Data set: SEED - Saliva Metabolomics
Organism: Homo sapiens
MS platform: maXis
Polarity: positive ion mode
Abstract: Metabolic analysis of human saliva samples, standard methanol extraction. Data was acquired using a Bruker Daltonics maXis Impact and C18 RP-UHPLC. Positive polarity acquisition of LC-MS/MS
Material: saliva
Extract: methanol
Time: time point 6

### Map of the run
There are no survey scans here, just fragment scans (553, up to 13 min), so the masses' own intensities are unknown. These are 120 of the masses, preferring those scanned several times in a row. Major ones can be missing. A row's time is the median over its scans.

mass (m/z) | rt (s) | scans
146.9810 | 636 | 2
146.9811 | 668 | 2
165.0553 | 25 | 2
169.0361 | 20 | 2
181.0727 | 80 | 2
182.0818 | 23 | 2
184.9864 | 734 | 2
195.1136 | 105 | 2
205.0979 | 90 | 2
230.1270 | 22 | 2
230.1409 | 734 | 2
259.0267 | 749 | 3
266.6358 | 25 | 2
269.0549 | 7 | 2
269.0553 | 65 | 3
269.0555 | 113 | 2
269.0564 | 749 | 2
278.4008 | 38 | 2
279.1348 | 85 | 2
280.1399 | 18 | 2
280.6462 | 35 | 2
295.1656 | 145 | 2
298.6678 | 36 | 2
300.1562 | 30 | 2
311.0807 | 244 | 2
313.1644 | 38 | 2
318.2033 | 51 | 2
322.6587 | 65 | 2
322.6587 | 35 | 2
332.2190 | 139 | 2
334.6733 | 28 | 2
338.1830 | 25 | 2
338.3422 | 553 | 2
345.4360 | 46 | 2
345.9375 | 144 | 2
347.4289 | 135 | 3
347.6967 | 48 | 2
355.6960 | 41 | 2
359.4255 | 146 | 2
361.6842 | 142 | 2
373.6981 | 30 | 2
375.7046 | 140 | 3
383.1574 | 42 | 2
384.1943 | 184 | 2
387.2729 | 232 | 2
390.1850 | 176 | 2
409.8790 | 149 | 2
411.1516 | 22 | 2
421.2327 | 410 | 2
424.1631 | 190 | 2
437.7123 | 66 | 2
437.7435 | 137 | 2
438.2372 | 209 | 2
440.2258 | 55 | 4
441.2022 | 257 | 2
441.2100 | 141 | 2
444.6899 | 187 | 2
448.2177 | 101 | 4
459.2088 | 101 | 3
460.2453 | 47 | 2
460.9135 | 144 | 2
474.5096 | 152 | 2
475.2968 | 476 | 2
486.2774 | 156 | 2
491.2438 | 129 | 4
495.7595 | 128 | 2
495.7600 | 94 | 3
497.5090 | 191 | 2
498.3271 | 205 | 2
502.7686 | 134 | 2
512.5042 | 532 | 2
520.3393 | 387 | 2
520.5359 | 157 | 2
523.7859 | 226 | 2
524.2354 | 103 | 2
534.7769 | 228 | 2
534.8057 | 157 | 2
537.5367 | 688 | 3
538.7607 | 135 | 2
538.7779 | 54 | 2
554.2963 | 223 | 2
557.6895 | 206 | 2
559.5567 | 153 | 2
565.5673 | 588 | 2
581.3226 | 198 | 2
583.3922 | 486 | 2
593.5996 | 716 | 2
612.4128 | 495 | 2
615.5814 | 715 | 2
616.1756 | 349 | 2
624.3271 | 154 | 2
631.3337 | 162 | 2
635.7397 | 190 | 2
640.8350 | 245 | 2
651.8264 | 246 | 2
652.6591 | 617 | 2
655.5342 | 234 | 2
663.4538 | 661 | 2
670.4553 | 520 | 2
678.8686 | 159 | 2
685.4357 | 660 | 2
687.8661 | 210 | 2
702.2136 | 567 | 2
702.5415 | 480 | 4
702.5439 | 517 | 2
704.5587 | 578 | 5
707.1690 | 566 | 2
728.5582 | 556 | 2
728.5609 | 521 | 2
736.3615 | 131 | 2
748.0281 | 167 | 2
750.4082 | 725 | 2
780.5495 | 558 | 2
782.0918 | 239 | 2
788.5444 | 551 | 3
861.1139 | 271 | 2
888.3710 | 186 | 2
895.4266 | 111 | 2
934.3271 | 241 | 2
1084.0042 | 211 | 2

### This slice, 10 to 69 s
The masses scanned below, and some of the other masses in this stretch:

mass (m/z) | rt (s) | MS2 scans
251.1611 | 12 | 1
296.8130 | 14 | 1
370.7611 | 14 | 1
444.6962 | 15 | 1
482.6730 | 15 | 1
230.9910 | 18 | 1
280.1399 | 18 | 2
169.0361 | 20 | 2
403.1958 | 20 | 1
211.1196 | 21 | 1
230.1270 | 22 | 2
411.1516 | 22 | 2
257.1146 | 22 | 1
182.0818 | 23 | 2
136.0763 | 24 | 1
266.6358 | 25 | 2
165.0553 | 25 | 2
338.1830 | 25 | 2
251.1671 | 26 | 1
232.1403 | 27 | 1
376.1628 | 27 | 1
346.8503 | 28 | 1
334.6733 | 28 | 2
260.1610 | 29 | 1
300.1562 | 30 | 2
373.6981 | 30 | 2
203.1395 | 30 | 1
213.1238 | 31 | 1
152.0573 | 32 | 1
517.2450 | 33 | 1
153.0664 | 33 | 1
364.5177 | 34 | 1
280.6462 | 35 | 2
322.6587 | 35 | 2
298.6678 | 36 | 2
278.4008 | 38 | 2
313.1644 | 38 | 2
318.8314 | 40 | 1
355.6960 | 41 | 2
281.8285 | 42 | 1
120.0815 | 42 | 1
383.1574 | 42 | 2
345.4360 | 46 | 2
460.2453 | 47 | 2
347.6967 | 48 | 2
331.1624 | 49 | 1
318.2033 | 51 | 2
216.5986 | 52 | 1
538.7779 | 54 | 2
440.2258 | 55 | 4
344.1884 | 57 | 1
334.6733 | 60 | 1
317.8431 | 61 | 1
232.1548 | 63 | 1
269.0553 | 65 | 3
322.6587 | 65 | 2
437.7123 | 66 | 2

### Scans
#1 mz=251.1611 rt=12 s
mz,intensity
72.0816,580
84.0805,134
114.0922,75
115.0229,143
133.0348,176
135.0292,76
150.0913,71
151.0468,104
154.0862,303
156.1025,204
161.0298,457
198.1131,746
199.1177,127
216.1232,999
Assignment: Likely formula C10H22N2O5 ([M+H]+, ion C10H23N2O5+).
Chance of each structure for C10H22N2O5 [M+H]+:
- NCCCCNCC(=O)C(O)C(O)C(O)CO (in silico) (10%)
- NCCCCNCC1(O)OCC(O)C(O)C1O (in silico) (6%)
- NCCCCNC(C=O)C(O)C(O)C(O)CO (in silico) (4%)
- something else (80%)
Annotated peaks:
- 72.0816 C4H10N+ (C6H13NO5 lost)
- 84.0805 C5H10N+ (C5H13NO5 lost)
- 114.0922 C6H12NO+ (C4H11NO4 lost)
- 135.0292 C4H7O5+ (C6H16N2 lost)
- 150.0913 C9H12NO+
- 154.0862 C8H12NO2+
- 156.1025 C8H14NO2+
- 198.1131 C10H16NO3+ (2 H2O + NH3 lost)
- 216.1232 C10H18NO4+ (H2O + NH3 lost)

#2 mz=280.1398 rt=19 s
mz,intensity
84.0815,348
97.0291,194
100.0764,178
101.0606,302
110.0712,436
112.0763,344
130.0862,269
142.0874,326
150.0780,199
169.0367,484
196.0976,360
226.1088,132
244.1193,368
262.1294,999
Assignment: Likely formula C11H21NO7 ([M+H]+, ion C11H22NO7+).
Annotated peaks:
- 84.0815 C5H10N+ (C6H12O7 lost)
- 97.0291 C5H5O2+
- 100.0764 C5H10NO+ (C6H12O6 lost)
- 101.0606 C5H9O2+ (C6H13NO5 lost)
- 112.0763 C6H10NO+ (C5H12O6 lost)
- 130.0862 C6H12NO2+ (C5H10O5 lost)
- 142.0874 C7H12NO2+ (C4H10O5 lost)
- 150.0780 C5H12NO4+ (C6H10O3 lost)
- 169.0367 C4H9O7+ (C7H13N lost)
- 196.0976 C10H14NO3+
- 226.1088 C11H16NO4+ (3 H2O lost)
- 244.1193 C11H18NO5+ (2 H2O lost)
- 262.1294 C11H20NO6+ (H2O lost)

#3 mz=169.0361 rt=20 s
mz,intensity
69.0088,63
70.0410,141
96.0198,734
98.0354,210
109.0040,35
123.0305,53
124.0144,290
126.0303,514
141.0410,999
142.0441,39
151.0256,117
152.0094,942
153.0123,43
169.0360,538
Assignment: C5H4N4O3, seen as [M+H]+. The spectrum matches Uric acid, O=c1[nH]c(=O)c2[nH]c(=O)[nH]c2[nH]1 (MSI level 2).
Annotated peaks:
- 69.0088 C2HN2O+ (C3H4N2O2 lost)
- 96.0198 C3H2N3O+ (C2H3NO2 lost)
- 98.0354 C3H4N3O+ (C2HNO2 lost)
- 123.0305 C4H3N4O+ (CH2O2 lost)
- 124.0144 C4H2N3O2+ (CH3NO lost)
- 126.0303 C4H4N3O2+ (HNCO lost)
- 141.0410 C4H5N4O2+ (CO lost)
- 151.0256 C5H3N4O2+ (H2O lost)
- 169.0360 C5H5N4O3+ precursor

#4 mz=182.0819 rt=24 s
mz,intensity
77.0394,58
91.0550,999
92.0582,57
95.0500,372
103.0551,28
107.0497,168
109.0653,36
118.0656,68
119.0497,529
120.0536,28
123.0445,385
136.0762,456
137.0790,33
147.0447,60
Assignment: Level 2: Tyrosine | C9H11NO3 | [M+H]+ | NC(Cc1ccc(O)cc1)C(=O)O.
Annotated peaks:
- 77.0394 C6H5+ phenyl
- 91.0550 C7H7+ benzyl/tropylium
- 95.0500 C6H7O+ (piece *c1ccc(O)cc1)
- 103.0551 C8H7+ (CH5NO3 lost)
- 107.0497 C7H7O+ hydroxybenzyl
- 109.0653 C7H9O+ (piece *Cc1ccc(O)cc1)
- 118.0656 C8H8N+ (CH2O2 + H2O lost)
- 119.0497 C8H7O+ (CH5NO2 lost)
- 123.0445 C7H7O2+ (C2H5NO lost)
- 136.0762 C8H10NO+ tyrosine immonium
- 147.0447 C9H7O2+ (H2O + NH3 lost)

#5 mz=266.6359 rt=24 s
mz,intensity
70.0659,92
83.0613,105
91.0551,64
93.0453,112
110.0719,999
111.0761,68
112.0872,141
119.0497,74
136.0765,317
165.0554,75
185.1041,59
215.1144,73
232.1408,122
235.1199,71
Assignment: Unassigned.

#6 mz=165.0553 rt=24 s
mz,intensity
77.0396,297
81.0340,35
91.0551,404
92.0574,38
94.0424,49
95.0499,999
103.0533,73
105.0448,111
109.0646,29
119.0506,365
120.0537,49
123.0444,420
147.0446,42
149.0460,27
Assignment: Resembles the [M+H-H2O]+ spectrum of Tropic acid (O=C(O)C(CO)c1ccccc1, m/z 149.0597); the precursor differs by +O. Ion formula C9H9O3+. The link is tentative.
Annotated peaks:
- 77.0396 C6H5+ (C3H4O3 lost)
- 91.0551 C7H7+ (C2H2O3 lost)
- 95.0499 C6H7O+ (C3H2O2 lost)
- 103.0533 C8H7+ (CH2O3 lost)
- 109.0646 C7H9O+ (C2O2 lost)
- 119.0506 C8H7O+ (CH2O2 lost)
- 123.0444 C7H7O2+ (C2H2O lost)
- 147.0446 C9H7O2+ (H2O lost)

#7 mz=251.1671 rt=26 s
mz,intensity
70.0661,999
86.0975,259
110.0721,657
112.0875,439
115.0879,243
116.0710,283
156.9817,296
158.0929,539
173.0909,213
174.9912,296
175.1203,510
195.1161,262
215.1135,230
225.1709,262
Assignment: Fragments with one fitting formula: 115.0879 C5H11N2O+, 86.0975 C5H12N+, 70.0661 C4H8N+.

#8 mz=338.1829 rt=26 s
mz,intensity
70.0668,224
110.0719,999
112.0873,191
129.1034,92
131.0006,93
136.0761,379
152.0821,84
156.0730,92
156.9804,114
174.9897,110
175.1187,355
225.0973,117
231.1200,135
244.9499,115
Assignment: Likely formula C15H23N5O4 ([M+H]+, ion C15H24N5O4+).
Chance of each structure for C15H23N5O4 [M+H]+:
- Kyotorphin, N=C(N)NCCCC(NC(=O)C(N)Cc1ccc(O)cc1)C(=O)O (41%)
- Arginyltyrosine, N=C(N)NCCCC(N)C(=O)NC(Cc1ccc(O)cc1)C(=O)O (36%)
- something else (23%)
Annotated peaks:
- 70.0668 C4H8N+
- 110.0719 C5H8N3+
- 112.0873 C5H10N3+
- 129.1034 C6H13N2O+
- 136.0761 C8H10NO+
- 152.0821 C7H10N3O+ (C8H14N2O3 lost)
- 175.1187 C6H15N4O2+ (C9H9NO2 lost)
- 225.0973 C9H13N4O3+ (C6H11NO lost)

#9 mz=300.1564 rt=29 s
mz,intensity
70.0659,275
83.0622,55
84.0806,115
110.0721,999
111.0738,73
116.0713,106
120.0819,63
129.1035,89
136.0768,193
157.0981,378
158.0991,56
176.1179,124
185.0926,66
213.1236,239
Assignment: Tentatively Ser-Pro-Pro, NC(CO)C(=O)N1CCCC1C(=O)N1CCCC1C(=O)O or a related isomer (C13H21N3O5, [M+H]+). Likely class: Polypeptides.
Annotated peaks:
- 70.0659 C4H8N+
- 83.0622 C4H7N2+
- 84.0806 C5H10N+
- 110.0721 C5H8N3+ (C8H14O5 lost)
- 116.0713 C5H10NO2+ (C8H12N2O3 lost)
- 120.0819 C8H10N+ (C5H12N2O5 lost)
- 129.1035 C6H13N2O+ (C7H9NO4 lost)
- 136.0768 C8H10NO+ (C5H12N2O4 lost)
- 157.0981 C7H13N2O2+ (C6H9NO3 lost)
- 176.1179 C10H14N3+ (C3H8O5 lost)
- 185.0926 C8H13N2O3+ (C5H9NO2 lost)
- 213.1236 C10H17N2O3+ (C3H5NO2 lost)

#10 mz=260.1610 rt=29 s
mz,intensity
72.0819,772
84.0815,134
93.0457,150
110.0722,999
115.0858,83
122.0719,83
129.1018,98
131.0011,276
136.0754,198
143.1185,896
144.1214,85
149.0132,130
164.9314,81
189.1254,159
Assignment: Likely formula C11H21N3O4 ([M+H]+, ion C11H22N3O4+).
Annotated peaks:
- 72.0819 C4H10N+ (C7H12N2O4 lost)
- 84.0815 C5H10N+ (C6H12N2O4 lost)
- 93.0457 C5H5N2+
- 110.0722 C5H8N3+ (C6H14O4 lost)
- 115.0858 C5H11N2O+ (C6H11NO3 lost)
- 122.0719 C6H8N3+
- 129.1018 C6H13N2O+ (C5H9NO3 lost)
- 136.0754 C8H10NO+
- 143.1185 C7H15N2O+ (C4H7NO3 lost)
- 189.1254 C8H17N2O3+ (C3H5NO lost)

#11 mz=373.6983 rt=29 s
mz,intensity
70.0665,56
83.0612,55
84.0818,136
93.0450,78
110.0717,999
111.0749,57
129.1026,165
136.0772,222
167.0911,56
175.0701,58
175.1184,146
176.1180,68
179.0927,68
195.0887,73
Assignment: Fragments with one fitting formula: 84.0818 C5H10N+, 83.0612 C4H7N2+, 70.0665 C4H8N+.

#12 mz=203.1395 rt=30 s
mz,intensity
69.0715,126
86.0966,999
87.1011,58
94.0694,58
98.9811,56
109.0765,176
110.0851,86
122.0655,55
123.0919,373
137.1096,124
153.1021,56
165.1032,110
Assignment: Likely formula C9H18N2O3 ([M+H]+, ion C9H19N2O3+).
Chance of each structure for C9H18N2O3 [M+H]+:
- Leu-ala, CC(C)CC(N)C(=O)NC(C)C(=O)O (21%)
- H-ile-ala-oh, CCC(C)C(N)C(=O)NC(C)C(=O)O (12%)
- Ala-Ile, CCC(C)C(NC(=O)C(C)N)C(=O)O (7%)
- something else (60%)
Annotated peaks:
- 69.0715 C5H9+ (C4H10N2O3 lost)
- 86.0966 C5H12N+ (C4H7NO3 lost)
- 109.0765 C6H9N2+
- 123.0919 C7H11N2+
- 137.1096 C8H13N2+
- 153.1021 C8H13N2O+

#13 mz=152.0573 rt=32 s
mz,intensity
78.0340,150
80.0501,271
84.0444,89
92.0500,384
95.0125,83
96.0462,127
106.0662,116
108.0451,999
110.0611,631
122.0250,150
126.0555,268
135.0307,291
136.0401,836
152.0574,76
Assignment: The ion is C5H6N5O+.
Annotated peaks:
- 135.0307 C5H3N4O+ (NH3 lost)
- 152.0574 C5H6N5O+ precursor

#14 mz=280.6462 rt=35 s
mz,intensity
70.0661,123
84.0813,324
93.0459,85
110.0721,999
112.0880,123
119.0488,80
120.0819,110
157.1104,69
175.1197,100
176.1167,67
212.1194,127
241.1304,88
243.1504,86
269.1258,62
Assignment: Fragments with one fitting formula: 70.0661 C4H8N+.

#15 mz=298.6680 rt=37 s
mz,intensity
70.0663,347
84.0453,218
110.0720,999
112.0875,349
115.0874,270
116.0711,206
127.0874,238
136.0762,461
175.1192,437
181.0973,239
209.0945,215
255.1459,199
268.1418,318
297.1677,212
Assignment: Fragments with one fitting formula: 84.0453 C4H6NO+, 70.0663 C4H8N+.

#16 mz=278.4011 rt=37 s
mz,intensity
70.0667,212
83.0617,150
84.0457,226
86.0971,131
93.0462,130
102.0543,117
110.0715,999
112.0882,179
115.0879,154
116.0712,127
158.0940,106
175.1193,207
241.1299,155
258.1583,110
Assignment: Fragments with one fitting formula: 70.0667 C4H8N+.

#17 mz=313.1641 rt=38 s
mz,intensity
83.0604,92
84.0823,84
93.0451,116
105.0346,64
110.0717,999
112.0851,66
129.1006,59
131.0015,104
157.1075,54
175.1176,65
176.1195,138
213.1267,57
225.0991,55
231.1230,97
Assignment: Fragments with one fitting formula: 84.0823 C5H10N+.

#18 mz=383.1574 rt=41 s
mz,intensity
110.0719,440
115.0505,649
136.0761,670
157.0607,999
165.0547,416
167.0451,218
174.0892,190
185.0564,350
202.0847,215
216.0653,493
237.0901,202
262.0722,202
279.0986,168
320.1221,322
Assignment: Tentatively Ser-Asn-Tyr, NC(=O)CC(NC(=O)C(N)CO)C(=O)NC(Cc1ccc(O)cc1)C(=O)O or a related isomer (C16H22N4O7, [M+H]+).
Annotated peaks:
- 110.0719 C5H8N3+
- 115.0505 C4H7N2O2+
- 136.0761 C8H10NO+
- 157.0607 C6H9N2O3+
- 165.0547 C9H9O3+
- 167.0451 C7H7N2O3+
- 185.0564 C7H9N2O4+ (C9H14N2O3 lost)
- 216.0653 C12H10NO3+ (C4H13N3O4 lost)
- 262.0722 C13H12NO5+ (C3H11N3O2 lost)
- 279.0986 C13H15N2O5+ (C3H8N2O2 lost)
- 320.1221 C15H18N3O5+ (CH5NO2 lost)

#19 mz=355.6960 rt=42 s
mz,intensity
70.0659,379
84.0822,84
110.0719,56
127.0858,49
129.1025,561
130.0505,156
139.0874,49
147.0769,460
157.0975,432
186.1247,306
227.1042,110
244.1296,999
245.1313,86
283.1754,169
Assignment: Fragments with one fitting formula: 84.0822 C5H10N+, 70.0659 C4H8N+.

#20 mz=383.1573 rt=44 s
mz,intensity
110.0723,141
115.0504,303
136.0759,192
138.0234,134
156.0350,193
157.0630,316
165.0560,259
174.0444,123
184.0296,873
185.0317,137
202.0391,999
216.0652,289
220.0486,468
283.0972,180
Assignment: Tentatively Ser-Asn-Tyr, NC(=O)CC(NC(=O)C(N)CO)C(=O)NC(Cc1ccc(O)cc1)C(=O)O or a related isomer (C16H22N4O7, [M+H]+). A better scan would help confirm this.
Annotated peaks:
- 110.0723 C5H8N3+
- 115.0504 C4H7N2O2+
- 136.0759 C8H10NO+
- 157.0630 C6H9N2O3+
- 165.0560 C9H9O3+
- 216.0652 C12H10NO3+ (C4H13N3O4 lost)

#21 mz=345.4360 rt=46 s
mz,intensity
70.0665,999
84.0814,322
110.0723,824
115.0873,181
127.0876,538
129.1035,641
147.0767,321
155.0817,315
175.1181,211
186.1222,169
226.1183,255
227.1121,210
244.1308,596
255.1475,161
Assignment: Fragments with one fitting formula: 115.0873 C5H11N2O+, 84.0814 C5H10N+, 70.0665 C4H8N+.

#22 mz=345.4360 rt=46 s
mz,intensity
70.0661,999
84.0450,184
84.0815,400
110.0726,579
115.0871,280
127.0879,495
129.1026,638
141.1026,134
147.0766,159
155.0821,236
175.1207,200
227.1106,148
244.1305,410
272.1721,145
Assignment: Fragments with one fitting formula: 115.0871 C5H11N2O+, 84.0815 C5H10N+, 70.0661 C4H8N+.

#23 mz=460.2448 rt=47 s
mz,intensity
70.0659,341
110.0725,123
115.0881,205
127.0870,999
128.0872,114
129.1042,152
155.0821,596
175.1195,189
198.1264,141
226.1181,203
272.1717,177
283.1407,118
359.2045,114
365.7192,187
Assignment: Fragments with one fitting formula: 115.0881 C5H11N2O+, 70.0659 C4H8N+.

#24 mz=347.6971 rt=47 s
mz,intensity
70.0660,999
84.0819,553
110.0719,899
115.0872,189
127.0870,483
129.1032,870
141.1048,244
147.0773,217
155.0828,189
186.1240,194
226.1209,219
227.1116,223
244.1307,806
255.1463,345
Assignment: Fragments with one fitting formula: 115.0872 C5H11N2O+, 84.0819 C5H10N+, 70.0660 C4H8N+.

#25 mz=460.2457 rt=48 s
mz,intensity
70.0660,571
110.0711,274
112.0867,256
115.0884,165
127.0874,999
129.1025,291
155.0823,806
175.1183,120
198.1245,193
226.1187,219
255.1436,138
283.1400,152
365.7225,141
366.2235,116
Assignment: Fragments with one fitting formula: 115.0884 C5H11N2O+, 70.0660 C4H8N+.

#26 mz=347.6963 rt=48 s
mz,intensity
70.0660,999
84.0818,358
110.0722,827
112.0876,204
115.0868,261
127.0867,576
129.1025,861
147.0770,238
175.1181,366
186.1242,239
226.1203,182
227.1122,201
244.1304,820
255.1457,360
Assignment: Fragments with one fitting formula: 115.0868 C5H11N2O+, 84.0818 C5H10N+, 70.0660 C4H8N+.

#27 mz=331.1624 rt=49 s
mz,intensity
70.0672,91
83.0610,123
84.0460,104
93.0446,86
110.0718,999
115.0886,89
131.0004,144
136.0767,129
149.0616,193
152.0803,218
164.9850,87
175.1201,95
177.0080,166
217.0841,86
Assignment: Fragments with one fitting formula: 115.0886 C5H11N2O+, 84.0460 C4H6NO+, 70.0672 C4H8N+.

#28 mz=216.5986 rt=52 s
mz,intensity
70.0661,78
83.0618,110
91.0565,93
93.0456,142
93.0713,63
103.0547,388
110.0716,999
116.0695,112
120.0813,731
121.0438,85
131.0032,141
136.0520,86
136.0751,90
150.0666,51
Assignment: No annotation.

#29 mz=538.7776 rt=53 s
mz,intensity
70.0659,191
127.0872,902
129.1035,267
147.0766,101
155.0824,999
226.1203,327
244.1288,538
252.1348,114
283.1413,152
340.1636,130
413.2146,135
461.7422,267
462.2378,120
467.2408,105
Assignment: Fragments with one fitting formula: 70.0659 C4H8N+.

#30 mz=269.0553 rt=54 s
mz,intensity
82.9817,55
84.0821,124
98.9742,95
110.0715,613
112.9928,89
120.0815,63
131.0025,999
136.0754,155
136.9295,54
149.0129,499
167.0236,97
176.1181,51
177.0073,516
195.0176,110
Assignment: Likely metal adduct ion.

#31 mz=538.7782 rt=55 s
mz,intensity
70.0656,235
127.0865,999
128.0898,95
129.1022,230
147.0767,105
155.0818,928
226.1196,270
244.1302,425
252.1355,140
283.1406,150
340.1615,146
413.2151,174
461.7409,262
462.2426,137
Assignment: Fragments with one fitting formula: 70.0656 C4H8N+.

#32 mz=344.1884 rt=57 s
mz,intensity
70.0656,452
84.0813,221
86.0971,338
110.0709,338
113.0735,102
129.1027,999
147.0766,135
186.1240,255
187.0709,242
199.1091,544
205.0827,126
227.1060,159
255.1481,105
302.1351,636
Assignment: Fragments with one fitting formula: 86.0971 C5H12N+, 84.0813 C5H10N+, 70.0656 C4H8N+.

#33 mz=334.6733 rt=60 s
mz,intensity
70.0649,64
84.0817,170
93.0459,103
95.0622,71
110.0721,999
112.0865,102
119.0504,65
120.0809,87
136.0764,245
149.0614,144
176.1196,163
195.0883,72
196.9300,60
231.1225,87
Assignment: Fragments with one fitting formula: 95.0622 C5H7N2+, 84.0817 C5H10N+, 70.0649 C4H8N+.

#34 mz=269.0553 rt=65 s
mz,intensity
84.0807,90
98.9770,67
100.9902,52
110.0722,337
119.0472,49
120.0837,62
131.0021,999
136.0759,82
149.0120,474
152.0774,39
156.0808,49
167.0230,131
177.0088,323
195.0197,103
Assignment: Likely metal adduct ion.

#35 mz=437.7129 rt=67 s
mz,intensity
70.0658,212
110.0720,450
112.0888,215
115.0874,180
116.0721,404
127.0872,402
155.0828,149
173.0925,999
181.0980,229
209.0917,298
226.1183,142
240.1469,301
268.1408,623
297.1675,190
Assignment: Fragments with one fitting formula: 116.0721 C5H10NO2+, 115.0874 C5H11N2O+, 70.0658 C4H8N+.

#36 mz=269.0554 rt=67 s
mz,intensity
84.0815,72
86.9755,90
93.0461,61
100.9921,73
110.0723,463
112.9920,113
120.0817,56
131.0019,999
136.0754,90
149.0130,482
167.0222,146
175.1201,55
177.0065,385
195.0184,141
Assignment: Likely metal adduct ion.

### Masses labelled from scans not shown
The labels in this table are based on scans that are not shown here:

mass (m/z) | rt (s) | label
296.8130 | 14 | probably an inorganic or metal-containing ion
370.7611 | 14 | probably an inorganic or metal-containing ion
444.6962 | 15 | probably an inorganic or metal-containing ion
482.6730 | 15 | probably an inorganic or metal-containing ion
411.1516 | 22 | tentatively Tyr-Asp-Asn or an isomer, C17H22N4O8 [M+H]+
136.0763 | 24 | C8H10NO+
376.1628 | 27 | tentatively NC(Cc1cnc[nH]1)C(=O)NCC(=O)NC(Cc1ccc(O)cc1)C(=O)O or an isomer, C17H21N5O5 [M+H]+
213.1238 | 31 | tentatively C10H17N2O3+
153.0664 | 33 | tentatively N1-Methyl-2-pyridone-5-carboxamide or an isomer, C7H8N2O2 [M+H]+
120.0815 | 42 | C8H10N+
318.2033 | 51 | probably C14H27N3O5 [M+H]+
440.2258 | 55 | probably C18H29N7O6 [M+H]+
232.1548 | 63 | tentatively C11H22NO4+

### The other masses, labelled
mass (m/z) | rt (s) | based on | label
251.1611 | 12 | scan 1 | probably C10H22N2O5 [M+H]+
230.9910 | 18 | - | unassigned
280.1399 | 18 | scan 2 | probably C11H21NO7 [M+H]+
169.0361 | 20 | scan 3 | putatively Uric acid, C5H4N4O3 [M+H]+
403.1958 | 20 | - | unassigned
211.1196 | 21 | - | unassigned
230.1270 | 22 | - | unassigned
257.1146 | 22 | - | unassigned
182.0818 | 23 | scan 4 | putatively Tyrosine, C9H11NO3 [M+H]+
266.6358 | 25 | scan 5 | unassigned
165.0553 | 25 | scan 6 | C9H9O3+
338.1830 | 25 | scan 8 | probably C15H23N5O4 [M+H]+
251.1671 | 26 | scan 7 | unassigned
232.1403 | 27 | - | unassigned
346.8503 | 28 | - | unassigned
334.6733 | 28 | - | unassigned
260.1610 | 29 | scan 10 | probably C11H21N3O4 [M+H]+
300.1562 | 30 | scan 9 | tentatively Ser-Pro-Pro or an isomer, C13H21N3O5 [M+H]+
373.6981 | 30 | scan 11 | unassigned
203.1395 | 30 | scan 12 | probably C9H18N2O3 [M+H]+
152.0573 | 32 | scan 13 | C5H6N5O+
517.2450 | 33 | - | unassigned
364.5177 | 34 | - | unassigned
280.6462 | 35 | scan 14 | unassigned
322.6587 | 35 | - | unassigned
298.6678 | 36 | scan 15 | unassigned
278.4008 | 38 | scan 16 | unassigned
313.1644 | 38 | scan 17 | unassigned
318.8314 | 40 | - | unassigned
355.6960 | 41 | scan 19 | unassigned
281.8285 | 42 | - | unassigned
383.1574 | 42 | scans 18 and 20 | tentatively Ser-Asn-Tyr or an isomer, C16H22N4O7 [M+H]+
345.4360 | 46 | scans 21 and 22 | unassigned
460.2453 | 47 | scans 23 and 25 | unassigned
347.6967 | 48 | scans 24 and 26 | unassigned
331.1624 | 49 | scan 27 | unassigned
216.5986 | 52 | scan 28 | unassigned
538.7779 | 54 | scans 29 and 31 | unassigned
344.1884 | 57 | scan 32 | unassigned
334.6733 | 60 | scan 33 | unassigned
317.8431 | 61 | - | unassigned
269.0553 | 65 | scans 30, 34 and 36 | probably a metal adduct ion
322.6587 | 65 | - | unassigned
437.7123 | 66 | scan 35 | unassigned